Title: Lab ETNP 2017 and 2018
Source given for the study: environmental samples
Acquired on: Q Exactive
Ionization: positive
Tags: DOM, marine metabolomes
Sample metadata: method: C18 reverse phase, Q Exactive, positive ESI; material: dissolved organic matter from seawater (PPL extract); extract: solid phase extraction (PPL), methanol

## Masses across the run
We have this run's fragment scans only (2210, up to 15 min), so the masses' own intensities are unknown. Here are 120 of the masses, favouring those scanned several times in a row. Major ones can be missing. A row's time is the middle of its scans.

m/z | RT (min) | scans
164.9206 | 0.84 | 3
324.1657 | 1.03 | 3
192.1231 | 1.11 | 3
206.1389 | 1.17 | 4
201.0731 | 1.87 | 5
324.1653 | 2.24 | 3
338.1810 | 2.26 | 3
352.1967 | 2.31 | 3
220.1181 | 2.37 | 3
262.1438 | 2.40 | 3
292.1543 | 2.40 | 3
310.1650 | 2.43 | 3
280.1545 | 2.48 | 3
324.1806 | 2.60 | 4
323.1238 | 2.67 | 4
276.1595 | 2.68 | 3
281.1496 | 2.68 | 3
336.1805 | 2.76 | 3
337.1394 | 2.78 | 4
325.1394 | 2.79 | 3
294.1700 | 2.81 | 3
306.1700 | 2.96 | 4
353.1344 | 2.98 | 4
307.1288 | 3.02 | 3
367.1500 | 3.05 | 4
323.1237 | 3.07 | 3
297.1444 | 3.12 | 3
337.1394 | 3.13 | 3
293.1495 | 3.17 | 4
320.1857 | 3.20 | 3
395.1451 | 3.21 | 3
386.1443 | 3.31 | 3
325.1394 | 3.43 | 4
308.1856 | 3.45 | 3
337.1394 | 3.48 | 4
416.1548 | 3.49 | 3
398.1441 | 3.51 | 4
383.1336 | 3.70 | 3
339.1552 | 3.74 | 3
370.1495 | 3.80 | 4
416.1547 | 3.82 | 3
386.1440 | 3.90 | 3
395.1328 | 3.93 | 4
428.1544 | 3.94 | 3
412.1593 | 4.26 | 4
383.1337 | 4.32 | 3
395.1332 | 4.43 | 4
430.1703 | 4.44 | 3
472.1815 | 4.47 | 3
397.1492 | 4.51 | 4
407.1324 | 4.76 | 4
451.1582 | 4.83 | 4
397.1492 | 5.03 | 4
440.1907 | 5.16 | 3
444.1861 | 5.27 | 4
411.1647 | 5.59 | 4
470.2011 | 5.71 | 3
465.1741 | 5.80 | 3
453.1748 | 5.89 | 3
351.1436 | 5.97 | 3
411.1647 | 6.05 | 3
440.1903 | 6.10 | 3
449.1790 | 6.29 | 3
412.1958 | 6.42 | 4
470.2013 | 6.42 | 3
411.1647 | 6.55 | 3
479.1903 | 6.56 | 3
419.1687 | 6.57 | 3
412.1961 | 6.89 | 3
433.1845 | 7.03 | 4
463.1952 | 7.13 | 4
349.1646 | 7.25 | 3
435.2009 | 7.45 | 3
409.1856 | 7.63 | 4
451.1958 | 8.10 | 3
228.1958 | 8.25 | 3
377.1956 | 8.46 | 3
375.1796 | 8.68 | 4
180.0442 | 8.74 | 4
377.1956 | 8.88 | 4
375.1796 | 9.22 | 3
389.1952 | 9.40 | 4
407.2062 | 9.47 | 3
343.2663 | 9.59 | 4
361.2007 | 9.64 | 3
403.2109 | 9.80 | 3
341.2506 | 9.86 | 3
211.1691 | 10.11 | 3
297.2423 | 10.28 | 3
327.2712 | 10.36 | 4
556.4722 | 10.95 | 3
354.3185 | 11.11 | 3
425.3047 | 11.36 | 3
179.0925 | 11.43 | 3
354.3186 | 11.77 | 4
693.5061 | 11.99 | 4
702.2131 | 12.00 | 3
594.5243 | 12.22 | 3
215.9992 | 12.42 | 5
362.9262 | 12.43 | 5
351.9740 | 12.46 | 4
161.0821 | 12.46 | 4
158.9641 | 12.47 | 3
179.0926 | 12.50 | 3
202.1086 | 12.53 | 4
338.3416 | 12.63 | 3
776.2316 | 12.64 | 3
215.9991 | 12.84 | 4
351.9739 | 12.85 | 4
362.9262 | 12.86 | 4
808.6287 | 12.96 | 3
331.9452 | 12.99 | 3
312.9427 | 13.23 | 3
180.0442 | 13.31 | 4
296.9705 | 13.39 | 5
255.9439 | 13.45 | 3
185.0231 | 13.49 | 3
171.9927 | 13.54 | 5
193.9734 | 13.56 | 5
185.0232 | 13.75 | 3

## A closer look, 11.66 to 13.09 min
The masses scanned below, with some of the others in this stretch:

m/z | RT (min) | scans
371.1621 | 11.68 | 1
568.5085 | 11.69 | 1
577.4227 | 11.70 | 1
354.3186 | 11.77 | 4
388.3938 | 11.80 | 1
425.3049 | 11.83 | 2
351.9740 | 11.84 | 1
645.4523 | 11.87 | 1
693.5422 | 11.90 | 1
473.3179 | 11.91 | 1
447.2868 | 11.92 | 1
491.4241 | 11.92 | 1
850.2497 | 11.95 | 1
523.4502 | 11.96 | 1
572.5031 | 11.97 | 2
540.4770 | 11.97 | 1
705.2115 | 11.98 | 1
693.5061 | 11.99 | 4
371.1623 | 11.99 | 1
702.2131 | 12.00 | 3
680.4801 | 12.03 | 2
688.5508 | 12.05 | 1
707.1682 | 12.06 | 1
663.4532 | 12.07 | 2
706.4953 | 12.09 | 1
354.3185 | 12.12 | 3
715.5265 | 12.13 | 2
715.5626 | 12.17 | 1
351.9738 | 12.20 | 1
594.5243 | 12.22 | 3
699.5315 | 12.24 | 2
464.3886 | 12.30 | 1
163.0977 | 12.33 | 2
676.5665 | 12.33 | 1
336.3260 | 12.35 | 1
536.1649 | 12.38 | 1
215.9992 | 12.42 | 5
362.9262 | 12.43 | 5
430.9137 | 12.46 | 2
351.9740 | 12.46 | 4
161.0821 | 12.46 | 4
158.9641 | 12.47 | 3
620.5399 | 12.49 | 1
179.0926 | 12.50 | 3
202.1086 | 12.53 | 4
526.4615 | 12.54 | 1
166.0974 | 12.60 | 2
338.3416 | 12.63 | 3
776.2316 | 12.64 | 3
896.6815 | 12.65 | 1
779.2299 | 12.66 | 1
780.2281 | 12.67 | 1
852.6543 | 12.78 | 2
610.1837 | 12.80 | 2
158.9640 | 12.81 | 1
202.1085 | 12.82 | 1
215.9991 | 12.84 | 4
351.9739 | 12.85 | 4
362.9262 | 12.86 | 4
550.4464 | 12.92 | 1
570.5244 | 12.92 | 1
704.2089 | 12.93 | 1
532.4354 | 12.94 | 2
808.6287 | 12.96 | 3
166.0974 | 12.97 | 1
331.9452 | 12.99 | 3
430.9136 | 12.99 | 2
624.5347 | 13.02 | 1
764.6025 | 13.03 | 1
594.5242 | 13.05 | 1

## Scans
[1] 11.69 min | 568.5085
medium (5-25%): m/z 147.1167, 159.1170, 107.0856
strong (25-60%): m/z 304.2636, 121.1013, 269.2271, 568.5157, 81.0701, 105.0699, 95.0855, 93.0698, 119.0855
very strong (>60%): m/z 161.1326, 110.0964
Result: Ion formula probably C38H66NO2+. Confidence 0.81.
Annotated peaks: 81.0701 C6H9+ | 93.0698 C7H9+ | 95.0855 C7H11+ | 105.0699 C8H9+ | 107.0856 C8H11+ | 119.0855 C9H11+ | 121.1013 C9H13+ | 147.1167 C11H15+ | 159.1170 C12H15+ | 161.1326 C12H17+ | 269.2271 C20H29+ | 304.2636 C20H34NO+

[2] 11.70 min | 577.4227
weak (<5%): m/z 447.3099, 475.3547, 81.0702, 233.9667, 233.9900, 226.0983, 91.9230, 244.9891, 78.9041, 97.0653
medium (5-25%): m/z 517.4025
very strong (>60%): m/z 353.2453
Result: Precursor loses C2H4O2 to 517.4025. Candidate ion formulas, none certain: C36H58NaO4+ 0.10.

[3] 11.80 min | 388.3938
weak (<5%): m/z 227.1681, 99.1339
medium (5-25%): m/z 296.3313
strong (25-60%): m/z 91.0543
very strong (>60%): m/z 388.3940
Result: The ion is C27H50N+. Confidence 1.00. Class: Benzene and substituted derivatives.
Annotated peaks: 91.0543 C7H7+ | 296.3313 C20H42N+ | 388.3940 C27H50N+ (precursor)

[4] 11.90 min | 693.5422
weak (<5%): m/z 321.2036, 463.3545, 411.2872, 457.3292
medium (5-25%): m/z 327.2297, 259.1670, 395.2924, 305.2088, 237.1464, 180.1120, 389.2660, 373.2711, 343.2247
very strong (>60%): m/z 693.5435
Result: Candidate ion formulas, none certain: C43H74NaO5+ 0.12.

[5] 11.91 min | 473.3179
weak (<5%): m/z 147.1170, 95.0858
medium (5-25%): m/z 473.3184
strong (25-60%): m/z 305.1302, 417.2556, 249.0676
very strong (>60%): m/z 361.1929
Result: Ion C29H46O3P+, likely [M+H]+ of C29H45O3P; structure open. Confidence 0.92. Class: Benzene and substituted derivatives.
Annotated peaks: 249.0676 C13H14O3P+ | 305.1302 C17H22O3P+ | 361.1929 C21H30O3P+ | 417.2556 C25H38O3P+ | 473.3184 C29H46O3P+ (precursor)
Candidates for C29H45O3P [M+H]+, with the chance of each: 0.25 CC(C)(C)c1ccc(OP(C)(=O)Oc2ccc(C(C)(C)C)cc2C(C)(C)C)c(C(C)(C)C)c1 | 0.14 bis(2,4-ditert-butylphenyl) methyl phosphite, COP(Oc1ccc(C(C)(C)C)cc1C(C)(C)C)Oc1ccc(C(C)(C)C)cc1C(C)(C)C | 0.11 Cc1cc(C(C)(C)C)c(OP(O)Oc2ccc(C(C)(C)C)cc2C(C)(C)C)c(C(C)(C)C)c1 | 0.50 other

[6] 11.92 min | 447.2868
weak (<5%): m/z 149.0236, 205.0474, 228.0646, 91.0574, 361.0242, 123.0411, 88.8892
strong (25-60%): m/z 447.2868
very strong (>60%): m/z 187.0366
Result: The ion is C28H40NaO3+. Confidence 0.98. Class: Prenol lipids. This ion alone may not settle the call.
Annotated peaks: 187.0366 C9H8NaO3+ | 447.2868 C28H40NaO3+ (precursor)

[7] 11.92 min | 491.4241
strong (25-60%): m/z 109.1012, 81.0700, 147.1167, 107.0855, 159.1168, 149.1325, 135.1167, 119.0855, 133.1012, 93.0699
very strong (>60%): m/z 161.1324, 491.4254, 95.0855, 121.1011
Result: Ion formula probably C35H55O+. This ion alone may not settle the call. Confidence 0.53.
Annotated peaks: 81.0700 C6H9+ | 93.0699 C7H9+ | 95.0855 C7H11+ | 107.0855 C8H11+ | 109.1012 C8H13+ | 119.0855 C9H11+ | 121.1011 C9H13+ | 133.1012 C10H13+ | 135.1167 C10H15+ | 147.1167 C11H15+ | 149.1325 C11H17+ | 159.1168 C12H15+ | 161.1324 C12H17+ | 491.4254 C35H55O+ (precursor)

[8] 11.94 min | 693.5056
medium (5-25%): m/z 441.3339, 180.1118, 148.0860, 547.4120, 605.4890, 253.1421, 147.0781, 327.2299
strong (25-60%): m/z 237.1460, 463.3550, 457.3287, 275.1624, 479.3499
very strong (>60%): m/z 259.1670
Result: Candidate ion formulas, none certain: C42H70NaO6+ 0.18.

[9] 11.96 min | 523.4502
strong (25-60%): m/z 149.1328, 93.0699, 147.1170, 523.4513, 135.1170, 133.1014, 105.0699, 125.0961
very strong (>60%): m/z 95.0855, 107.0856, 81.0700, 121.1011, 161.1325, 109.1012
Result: Level 4: C36H59O2+.
Annotated peaks: 81.0700 C6H9+ | 93.0699 C7H9+ | 95.0855 C7H11+ | 105.0699 C8H9+ | 107.0856 C8H11+ | 109.1012 C8H13+ | 121.1011 C9H13+ | 125.0961 C8H13O+ | 133.1014 C10H13+ | 135.1170 C10H15+ | 147.1170 C11H15+ | 149.1328 C11H17+ | 161.1325 C12H17+ | 523.4513 C36H59O2+ (precursor)

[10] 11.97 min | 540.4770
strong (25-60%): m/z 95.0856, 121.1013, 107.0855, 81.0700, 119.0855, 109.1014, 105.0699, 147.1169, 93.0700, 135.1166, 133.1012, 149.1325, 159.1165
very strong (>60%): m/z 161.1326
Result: Ion formula probably C36H62NO2+. Confidence 0.67.
Annotated peaks: 81.0700 C6H9+ | 93.0700 C7H9+ | 95.0856 C7H11+ | 105.0699 C8H9+ | 107.0855 C8H11+ | 109.1014 C8H13+ | 119.0855 C9H11+ | 121.1013 C9H13+ | 133.1012 C10H13+ | 135.1166 C10H15+ | 147.1169 C11H15+ | 149.1325 C11H17+ | 159.1165 C12H15+ | 161.1326 C12H17+

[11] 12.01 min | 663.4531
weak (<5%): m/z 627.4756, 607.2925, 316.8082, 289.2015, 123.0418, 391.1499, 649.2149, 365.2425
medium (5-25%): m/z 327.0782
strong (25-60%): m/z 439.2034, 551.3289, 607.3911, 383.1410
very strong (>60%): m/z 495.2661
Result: Level 2: Tris(2,4-di-tert-butylphenyl)phosphate | C42H63O4P | [M+H]+ | CC(C)(C)c1ccc(OP(=O)(Oc2ccc(C(C)(C)C)cc2C(C)(C)C)Oc2ccc(C(C)(C)C)cc2C(C)(C)C)c(C(C)(C)C)c1. Belongs to Organic acids and derivatives / Organic phosphoric acids and derivatives.
Annotated peaks: 383.1410 C22H24O4P+ | 439.2034 C26H32O4P+ | 495.2661 C30H40O4P+ | 551.3289 C34H48O4P+ | 607.3911 C38H56O4P+

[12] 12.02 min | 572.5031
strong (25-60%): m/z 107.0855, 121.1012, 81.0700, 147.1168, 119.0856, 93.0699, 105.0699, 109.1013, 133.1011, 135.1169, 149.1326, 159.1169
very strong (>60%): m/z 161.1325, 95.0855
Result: The ion is best explained as C37H66NO3+.
Annotated peaks: 81.0700 C6H9+ | 93.0699 C7H9+ | 95.0855 C7H11+ | 105.0699 C8H9+ | 107.0855 C8H11+ | 109.1013 C8H13+ | 119.0856 C9H11+ | 121.1012 C9H13+ | 133.1011 C10H13+ | 135.1169 C10H15+ | 147.1168 C11H15+ | 149.1326 C11H17+ | 159.1169 C12H15+ | 161.1325 C12H17+

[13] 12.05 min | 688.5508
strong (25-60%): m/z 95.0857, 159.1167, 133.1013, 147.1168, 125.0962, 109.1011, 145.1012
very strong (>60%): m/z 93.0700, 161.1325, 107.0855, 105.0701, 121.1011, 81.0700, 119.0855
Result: Best formula C42H70O6 as [M+NH4]+; not identified further.
Annotated peaks: 81.0700 C6H9+ | 93.0700 C7H9+ | 95.0857 C7H11+ | 105.0701 C8H9+ | 107.0855 C8H11+ | 109.1011 C8H13+ | 119.0855 C9H11+ | 121.1011 C9H13+ | 125.0962 C8H13O+ | 133.1013 C10H13+ | 145.1012 C11H13+ | 147.1168 C11H15+ | 159.1167 C12H15+ | 161.1325 C12H17+

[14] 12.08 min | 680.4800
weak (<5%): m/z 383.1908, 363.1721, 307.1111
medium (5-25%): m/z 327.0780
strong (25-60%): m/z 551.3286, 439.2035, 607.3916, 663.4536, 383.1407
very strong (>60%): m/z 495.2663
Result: Elutes with scan 11, and together they fit one molecule, C42H63O4P, as [M+H]+ there and [M+NH4]+ here. Likely Tris(2,4-di-tert-butylphenyl)phosphate, CC(C)(C)c1ccc(OP(=O)(Oc2ccc(C(C)(C)C)cc2C(C)(C)C)Oc2ccc(C(C)(C)C)cc2C(C)(C)C)c(C(C)(C)C)c1 (C42H63O4P, [M+NH4]+). Confidence 0.84. Class: Organic phosphoric acids and derivatives.
Annotated peaks: 327.0780 C18H16O4P+ | 383.1407 C22H24O4P+ | 439.2035 C26H32O4P+ | 495.2663 C30H40O4P+ | 551.3286 C34H48O4P+ | 607.3916 C38H56O4P+ | 663.4536 C42H64O4P+
Candidates for C42H63O4P [M+NH4]+, with the chance of each: 0.84 Tris(2,4-di-tert-butylphenyl)phosphate, CC(C)(C)c1ccc(OP(=O)(Oc2ccc(C(C)(C)C)cc2C(C)(C)C)Oc2ccc(C(C)(C)C)cc2C(C)(C)C)c(C(C)(C)C)c1 | 0.16 other

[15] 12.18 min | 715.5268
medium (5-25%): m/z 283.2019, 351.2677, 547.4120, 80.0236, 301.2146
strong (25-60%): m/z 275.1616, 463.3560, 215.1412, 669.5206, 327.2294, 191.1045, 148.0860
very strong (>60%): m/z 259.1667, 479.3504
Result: Precursor loses CH2O2 to 669.5206. Candidate ion formulas, none certain: C45H72NaO5+ 0.12.

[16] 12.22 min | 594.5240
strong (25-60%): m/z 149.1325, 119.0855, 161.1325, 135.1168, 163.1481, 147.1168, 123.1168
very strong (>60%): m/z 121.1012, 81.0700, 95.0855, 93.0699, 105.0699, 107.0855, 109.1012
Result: Ion formula probably C40H68NO2+. Confidence 0.82.
Annotated peaks: 81.0700 C6H9+ | 93.0699 C7H9+ | 95.0855 C7H11+ | 105.0699 C8H9+ | 107.0855 C8H11+ | 109.1012 C8H13+ | 119.0855 C9H11+ | 121.1012 C9H13+ | 123.1168 C9H15+ | 135.1168 C10H15+ | 147.1168 C11H15+ | 149.1325 C11H17+ | 161.1325 C12H17+ | 163.1481 C12H19+

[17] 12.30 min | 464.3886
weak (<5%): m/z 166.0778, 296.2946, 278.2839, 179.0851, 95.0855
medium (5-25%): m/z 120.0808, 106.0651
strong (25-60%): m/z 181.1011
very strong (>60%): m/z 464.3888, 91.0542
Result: The ion is C32H50NO+. Confidence 1.00.
Annotated peaks: 91.0542 C7H7+ | 106.0651 C7H8N+ | 120.0808 C8H10N+ | 181.1011 C14H13+ | 464.3888 C32H50NO+ (precursor)

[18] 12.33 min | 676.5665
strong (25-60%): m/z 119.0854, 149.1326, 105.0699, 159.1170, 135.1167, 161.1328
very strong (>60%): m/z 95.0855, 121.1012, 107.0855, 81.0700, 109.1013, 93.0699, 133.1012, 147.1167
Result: Candidate ion formulas, none certain: C45H74NO3+ 0.76. If right, neutral C45H70O3, [M+NH4]+. Under C45H74NO3+: fragments: 161.1328 C12H17+, 159.1170 C12H15+, 149.1326 C11H17+, 147.1167 C11H15+, 135.1167 C10H15+, 133.1012 C10H13+, 121.1012 C9H13+, 119.0854 C9H11+, 109.1013 C8H13+, 107.0855 C8H11+, 105.0699 C8H9+, 95.0855 C7H11+, 93.0699 C7H9+, 81.0700 C6H9+.

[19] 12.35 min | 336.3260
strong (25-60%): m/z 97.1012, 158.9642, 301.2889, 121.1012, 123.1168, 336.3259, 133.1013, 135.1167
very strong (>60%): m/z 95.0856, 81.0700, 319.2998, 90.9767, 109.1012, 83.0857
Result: Ion C22H42NO+, likely [M+H]+ of C22H41NO; structure open. Confidence 0.94.
Annotated peaks: 81.0700 C6H9+ | 83.0857 C6H11+ | 95.0856 C7H11+ | 97.1012 C7H13+ | 109.1012 C8H13+ | 121.1012 C9H13+ | 123.1168 C9H15+ | 133.1013 C10H13+ | 135.1167 C10H15+ | 301.2889 C22H37+ | 319.2998 C22H39O+ | 336.3259 C22H42NO+ (precursor)

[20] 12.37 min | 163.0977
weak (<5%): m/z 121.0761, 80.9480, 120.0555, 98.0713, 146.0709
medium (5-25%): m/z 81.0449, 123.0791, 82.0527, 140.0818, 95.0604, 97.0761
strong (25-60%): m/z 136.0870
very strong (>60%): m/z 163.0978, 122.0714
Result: The ion is C8H11N4+. Confidence 1.00.
Annotated peaks: 81.0449 C4H5N2+ | 95.0604 C5H7N2+ | 97.0761 C5H9N2+ | 122.0714 C6H8N3+ | 123.0791 C6H9N3+• | 136.0870 C7H10N3+ | 163.0978 C8H11N4+ (precursor)

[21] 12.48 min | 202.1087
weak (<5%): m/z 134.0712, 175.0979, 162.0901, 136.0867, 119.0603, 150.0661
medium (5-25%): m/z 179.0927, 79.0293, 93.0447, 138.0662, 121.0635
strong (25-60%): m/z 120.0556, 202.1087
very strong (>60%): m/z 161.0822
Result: The ion is C10H12N5+. Confidence 0.99.
Annotated peaks: 79.0293 C4H3N2+ | 93.0447 C5H5N2+ | 120.0556 C6H6N3+ | 134.0712 C7H8N3+ | 161.0822 C8H9N4+ | 202.1087 C10H12N5+ (precursor)

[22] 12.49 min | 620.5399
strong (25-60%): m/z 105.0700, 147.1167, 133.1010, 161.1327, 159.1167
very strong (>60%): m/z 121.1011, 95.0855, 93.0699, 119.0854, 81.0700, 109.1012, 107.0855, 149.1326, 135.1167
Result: Ion formula probably C42H70NO2+. Confidence 0.63.
Annotated peaks: 81.0700 C6H9+ | 93.0699 C7H9+ | 95.0855 C7H11+ | 105.0700 C8H9+ | 107.0855 C8H11+ | 109.1012 C8H13+ | 119.0854 C9H11+ | 121.1011 C9H13+ | 133.1010 C10H13+ | 135.1167 C10H15+ | 147.1167 C11H15+ | 149.1326 C11H17+ | 159.1167 C12H15+ | 161.1327 C12H17+

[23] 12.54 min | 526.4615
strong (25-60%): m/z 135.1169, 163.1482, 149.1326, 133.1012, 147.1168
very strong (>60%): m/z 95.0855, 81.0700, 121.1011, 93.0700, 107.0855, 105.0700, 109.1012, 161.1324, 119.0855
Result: Formula C35H59NO2 ([M+H]+), rings plus double bonds: 7. No structure assigned.
Annotated peaks: 81.0700 C6H9+ | 93.0700 C7H9+ | 95.0855 C7H11+ | 105.0700 C8H9+ | 107.0855 C8H11+ | 109.1012 C8H13+ | 119.0855 C9H11+ | 121.1011 C9H13+ | 133.1012 C10H13+ | 135.1169 C10H15+ | 147.1168 C11H15+ | 149.1326 C11H17+ | 161.1324 C12H17+ | 163.1482 C12H19+

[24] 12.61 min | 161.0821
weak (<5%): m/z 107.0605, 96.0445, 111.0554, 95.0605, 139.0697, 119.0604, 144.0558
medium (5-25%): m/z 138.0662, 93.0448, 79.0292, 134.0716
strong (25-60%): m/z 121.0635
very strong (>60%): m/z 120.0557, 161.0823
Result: The ion is C8H9N4+. Confidence 1.00.
Annotated peaks: 79.0292 C4H3N2+ | 93.0448 C5H5N2+ | 120.0557 C6H6N3+ | 121.0635 C6H7N3+• | 134.0716 C7H8N3+ | 161.0823 C8H9N4+ (precursor)

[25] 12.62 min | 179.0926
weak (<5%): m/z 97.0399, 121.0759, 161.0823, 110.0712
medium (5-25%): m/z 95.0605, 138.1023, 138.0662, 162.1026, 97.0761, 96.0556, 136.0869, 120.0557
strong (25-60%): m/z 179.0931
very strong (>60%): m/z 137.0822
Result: The ion is C8H11N4O+. Confidence 0.96.
Annotated peaks: 95.0605 C5H7N2+ | 96.0556 C4H6N3+ | 97.0399 C4H5N2O+ | 97.0761 C5H9N2+ | 120.0557 C6H6N3+ | 121.0759 C7H9N2+ | 136.0869 C7H10N3+ | 137.0822 C6H9N4+ | 138.0662 C6H8N3O+ | 179.0931 C8H11N4O+ (precursor)

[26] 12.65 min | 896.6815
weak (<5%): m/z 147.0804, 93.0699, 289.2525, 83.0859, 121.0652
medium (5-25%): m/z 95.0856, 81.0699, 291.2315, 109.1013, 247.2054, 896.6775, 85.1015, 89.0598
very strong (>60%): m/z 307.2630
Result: Low-mass fragments fit 109.1013 C8H13+, 95.0856 C7H11+, 89.0598 C4H9O2+, 85.1015 C6H13+, 81.0699 C6H9+.

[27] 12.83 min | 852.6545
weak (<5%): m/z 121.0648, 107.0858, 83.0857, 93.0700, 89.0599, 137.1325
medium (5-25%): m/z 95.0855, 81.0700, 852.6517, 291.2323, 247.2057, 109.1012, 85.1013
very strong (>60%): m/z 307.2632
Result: Low-mass fragments fit 109.1012 C8H13+, 95.0855 C7H11+, 85.1013 C6H13+, 81.0700 C6H9+.

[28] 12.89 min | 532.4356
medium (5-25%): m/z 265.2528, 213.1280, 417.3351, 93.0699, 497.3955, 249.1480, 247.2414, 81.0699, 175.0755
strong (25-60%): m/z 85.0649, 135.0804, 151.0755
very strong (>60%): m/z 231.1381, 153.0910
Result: The ion is C33H58NO4+. Confidence 0.96.
Annotated peaks: 81.0699 C6H9+ | 85.0649 C5H9O+ | 93.0699 C7H9+ | 135.0804 C9H11O+ | 151.0755 C9H11O2+ | 153.0910 C9H13O2+ | 175.0755 C11H11O2+ | 213.1280 C15H17O+ | 231.1381 C15H19O2+ | 247.2414 C18H31+ | 249.1480 C15H21O3+ | 265.2528 C18H33O+ | 417.3351 C27H45O3+

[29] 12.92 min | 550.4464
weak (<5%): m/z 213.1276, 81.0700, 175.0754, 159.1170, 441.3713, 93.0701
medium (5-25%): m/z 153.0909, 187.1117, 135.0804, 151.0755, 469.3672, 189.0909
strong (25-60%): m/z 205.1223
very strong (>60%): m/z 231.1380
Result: Ion C33H60NO5+, likely [M+NH4]+ of C33H56O5; structure open. Confidence 0.98.
Annotated peaks: 81.0700 C6H9+ | 135.0804 C9H11O+ | 151.0755 C9H11O2+ | 153.0909 C9H13O2+ | 187.1117 C13H15O+ | 189.0909 C12H13O2+ | 205.1223 C13H17O2+ | 213.1276 C15H17O+ | 231.1380 C15H19O2+ | 469.3672 C31H49O3+

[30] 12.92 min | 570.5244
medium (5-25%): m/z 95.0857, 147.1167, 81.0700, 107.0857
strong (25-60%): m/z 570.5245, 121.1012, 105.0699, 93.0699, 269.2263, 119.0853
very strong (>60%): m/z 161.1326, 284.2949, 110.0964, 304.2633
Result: Ion formula probably C38H68NO2+. Confidence 0.82.
Annotated peaks: 81.0700 C6H9+ | 93.0699 C7H9+ | 95.0857 C7H11+ | 105.0699 C8H9+ | 107.0857 C8H11+ | 110.0964 C7H12N+ | 119.0853 C9H11+ | 121.1012 C9H13+ | 147.1167 C11H15+ | 161.1326 C12H17+ | 269.2263 C20H29+ | 284.2949 C18H38NO+ | 304.2633 C20H34NO+ | 570.5245 C38H68NO2+ (precursor)

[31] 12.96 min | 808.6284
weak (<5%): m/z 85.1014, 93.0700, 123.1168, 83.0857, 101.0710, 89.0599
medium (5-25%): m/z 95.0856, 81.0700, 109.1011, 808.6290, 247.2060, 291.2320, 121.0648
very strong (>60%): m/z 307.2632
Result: Low-mass fragments fit 121.0648 C8H9O+, 109.1011 C8H13+, 95.0856 C7H11+, 81.0700 C6H9+.

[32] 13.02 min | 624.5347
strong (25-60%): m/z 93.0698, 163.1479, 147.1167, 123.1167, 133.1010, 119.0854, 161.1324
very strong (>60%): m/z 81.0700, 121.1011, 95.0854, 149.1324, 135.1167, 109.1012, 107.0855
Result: Candidate ion formulas, none certain: C41H70NO3+ 0.89. Under C41H70NO3+: assigned product ions: 163.1479 C12H19+, 161.1324 C12H17+, 149.1324 C11H17+, 147.1167 C11H15+, 135.1167 C10H15+, 133.1010 C10H13+, 123.1167 C9H15+, 121.1011 C9H13+, 119.0854 C9H11+, 109.1012 C8H13+, 107.0855 C8H11+, 95.0854 C7H11+, 93.0698 C7H9+, 81.0700 C6H9+.

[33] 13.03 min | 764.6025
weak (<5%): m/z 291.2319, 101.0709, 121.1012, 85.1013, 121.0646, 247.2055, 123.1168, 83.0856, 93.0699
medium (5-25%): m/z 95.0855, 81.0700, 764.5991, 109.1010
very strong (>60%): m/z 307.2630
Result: Low-mass fragments fit 109.1010 C8H13+, 95.0855 C7H11+, 81.0700 C6H9+.

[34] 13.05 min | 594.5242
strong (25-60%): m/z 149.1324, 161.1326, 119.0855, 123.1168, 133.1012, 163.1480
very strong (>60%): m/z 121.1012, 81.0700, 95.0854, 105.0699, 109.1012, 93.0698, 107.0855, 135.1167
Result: Ion formula probably C40H68NO2+. Confidence 0.82.
Annotated peaks: 81.0700 C6H9+ | 93.0698 C7H9+ | 95.0854 C7H11+ | 105.0699 C8H9+ | 107.0855 C8H11+ | 109.1012 C8H13+ | 119.0855 C9H11+ | 121.1012 C9H13+ | 123.1168 C9H15+ | 133.1012 C10H13+ | 135.1167 C10H15+ | 149.1324 C11H17+ | 161.1326 C12H17+ | 163.1480 C12H19+

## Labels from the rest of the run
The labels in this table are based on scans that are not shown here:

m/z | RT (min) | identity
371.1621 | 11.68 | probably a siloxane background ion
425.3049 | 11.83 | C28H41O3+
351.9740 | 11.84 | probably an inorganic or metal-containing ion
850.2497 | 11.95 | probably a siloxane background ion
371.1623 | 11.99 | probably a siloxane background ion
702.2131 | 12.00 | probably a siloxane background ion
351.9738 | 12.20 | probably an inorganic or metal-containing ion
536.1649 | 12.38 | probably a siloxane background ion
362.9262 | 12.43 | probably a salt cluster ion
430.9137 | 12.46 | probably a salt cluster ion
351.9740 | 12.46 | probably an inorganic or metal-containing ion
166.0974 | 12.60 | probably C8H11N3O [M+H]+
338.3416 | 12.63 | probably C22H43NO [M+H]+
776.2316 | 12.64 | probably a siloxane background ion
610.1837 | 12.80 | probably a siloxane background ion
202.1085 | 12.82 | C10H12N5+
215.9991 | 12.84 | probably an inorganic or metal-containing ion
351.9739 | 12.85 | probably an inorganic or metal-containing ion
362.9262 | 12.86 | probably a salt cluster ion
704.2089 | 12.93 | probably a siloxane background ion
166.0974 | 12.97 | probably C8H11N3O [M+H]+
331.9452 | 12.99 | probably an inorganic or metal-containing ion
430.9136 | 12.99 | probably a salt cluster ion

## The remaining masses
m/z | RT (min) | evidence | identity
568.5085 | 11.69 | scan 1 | tentatively C38H66NO2+
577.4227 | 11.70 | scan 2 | unlabelled
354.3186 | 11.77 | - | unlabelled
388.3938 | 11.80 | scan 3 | C27H50N+
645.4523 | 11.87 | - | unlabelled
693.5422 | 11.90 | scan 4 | unlabelled
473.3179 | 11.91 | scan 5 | probably C29H45O3P [M+H]+
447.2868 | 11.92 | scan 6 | probably C28H40NaO3+
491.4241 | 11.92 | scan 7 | tentatively C35H55O+
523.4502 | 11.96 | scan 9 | C36H59O2+
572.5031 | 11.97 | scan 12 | C37H66NO3+
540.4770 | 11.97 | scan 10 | tentatively C36H62NO2+
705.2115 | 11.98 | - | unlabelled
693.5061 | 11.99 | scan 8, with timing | probably [M+Na]+ of the molecule that gives 688.5508 (C42H70O6)
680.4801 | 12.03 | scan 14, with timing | probably [M+NH4]+ of the molecule that gives 663.4532 (putatively Tris(2,4-di-tert-butylphenyl)phosphate), usually a lab contaminant
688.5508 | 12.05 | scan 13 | probably C42H70O6 [M+NH4]+
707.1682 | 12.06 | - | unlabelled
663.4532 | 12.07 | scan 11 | putatively Tris(2,4-di-tert-butylphenyl)phosphate, C42H63O4P [M+H]+, usually a lab contaminant
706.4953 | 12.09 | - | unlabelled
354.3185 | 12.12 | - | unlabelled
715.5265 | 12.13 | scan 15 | unlabelled
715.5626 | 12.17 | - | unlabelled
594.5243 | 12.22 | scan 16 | tentatively C40H68NO2+
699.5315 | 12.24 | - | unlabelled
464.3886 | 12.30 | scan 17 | C32H50NO+
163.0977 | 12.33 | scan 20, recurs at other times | C8H11N4+ (perhaps background, or a peak's tail)
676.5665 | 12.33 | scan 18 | unlabelled
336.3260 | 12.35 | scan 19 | probably C22H41NO [M+H]+
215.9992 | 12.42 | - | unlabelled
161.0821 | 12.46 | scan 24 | C8H9N4+
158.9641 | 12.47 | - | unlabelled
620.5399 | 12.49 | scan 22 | tentatively C42H70NO2+
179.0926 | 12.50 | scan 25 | C8H11N4O+
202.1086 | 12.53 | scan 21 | C10H12N5+
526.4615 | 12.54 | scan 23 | probably C35H59NO2 [M+H]+
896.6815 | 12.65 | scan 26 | unlabelled
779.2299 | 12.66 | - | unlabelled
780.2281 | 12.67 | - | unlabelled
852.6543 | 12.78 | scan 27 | unlabelled
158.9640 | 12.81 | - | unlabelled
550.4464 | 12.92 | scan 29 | probably C33H56O5 [M+NH4]+
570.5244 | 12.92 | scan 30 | tentatively C38H68NO2+
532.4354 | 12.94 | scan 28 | C33H58NO4+
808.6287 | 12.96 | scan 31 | unlabelled
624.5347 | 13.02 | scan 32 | unlabelled
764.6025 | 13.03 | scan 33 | unlabelled
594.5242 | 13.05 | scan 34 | tentatively C40H68NO2+

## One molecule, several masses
- At 12.05 min, 2 masses probably come from one molecule, C42H70O6: 688.5508 [M+NH4]+ and 693.5061 [M+Na]+.
- At 12.07 min, 2 masses probably come from one molecule, putatively Tris(2,4-di-tert-butylphenyl)phosphate (C42H63O4P), usually a lab contaminant: 663.4532 [M+H]+ and 680.4801 [M+NH4]+.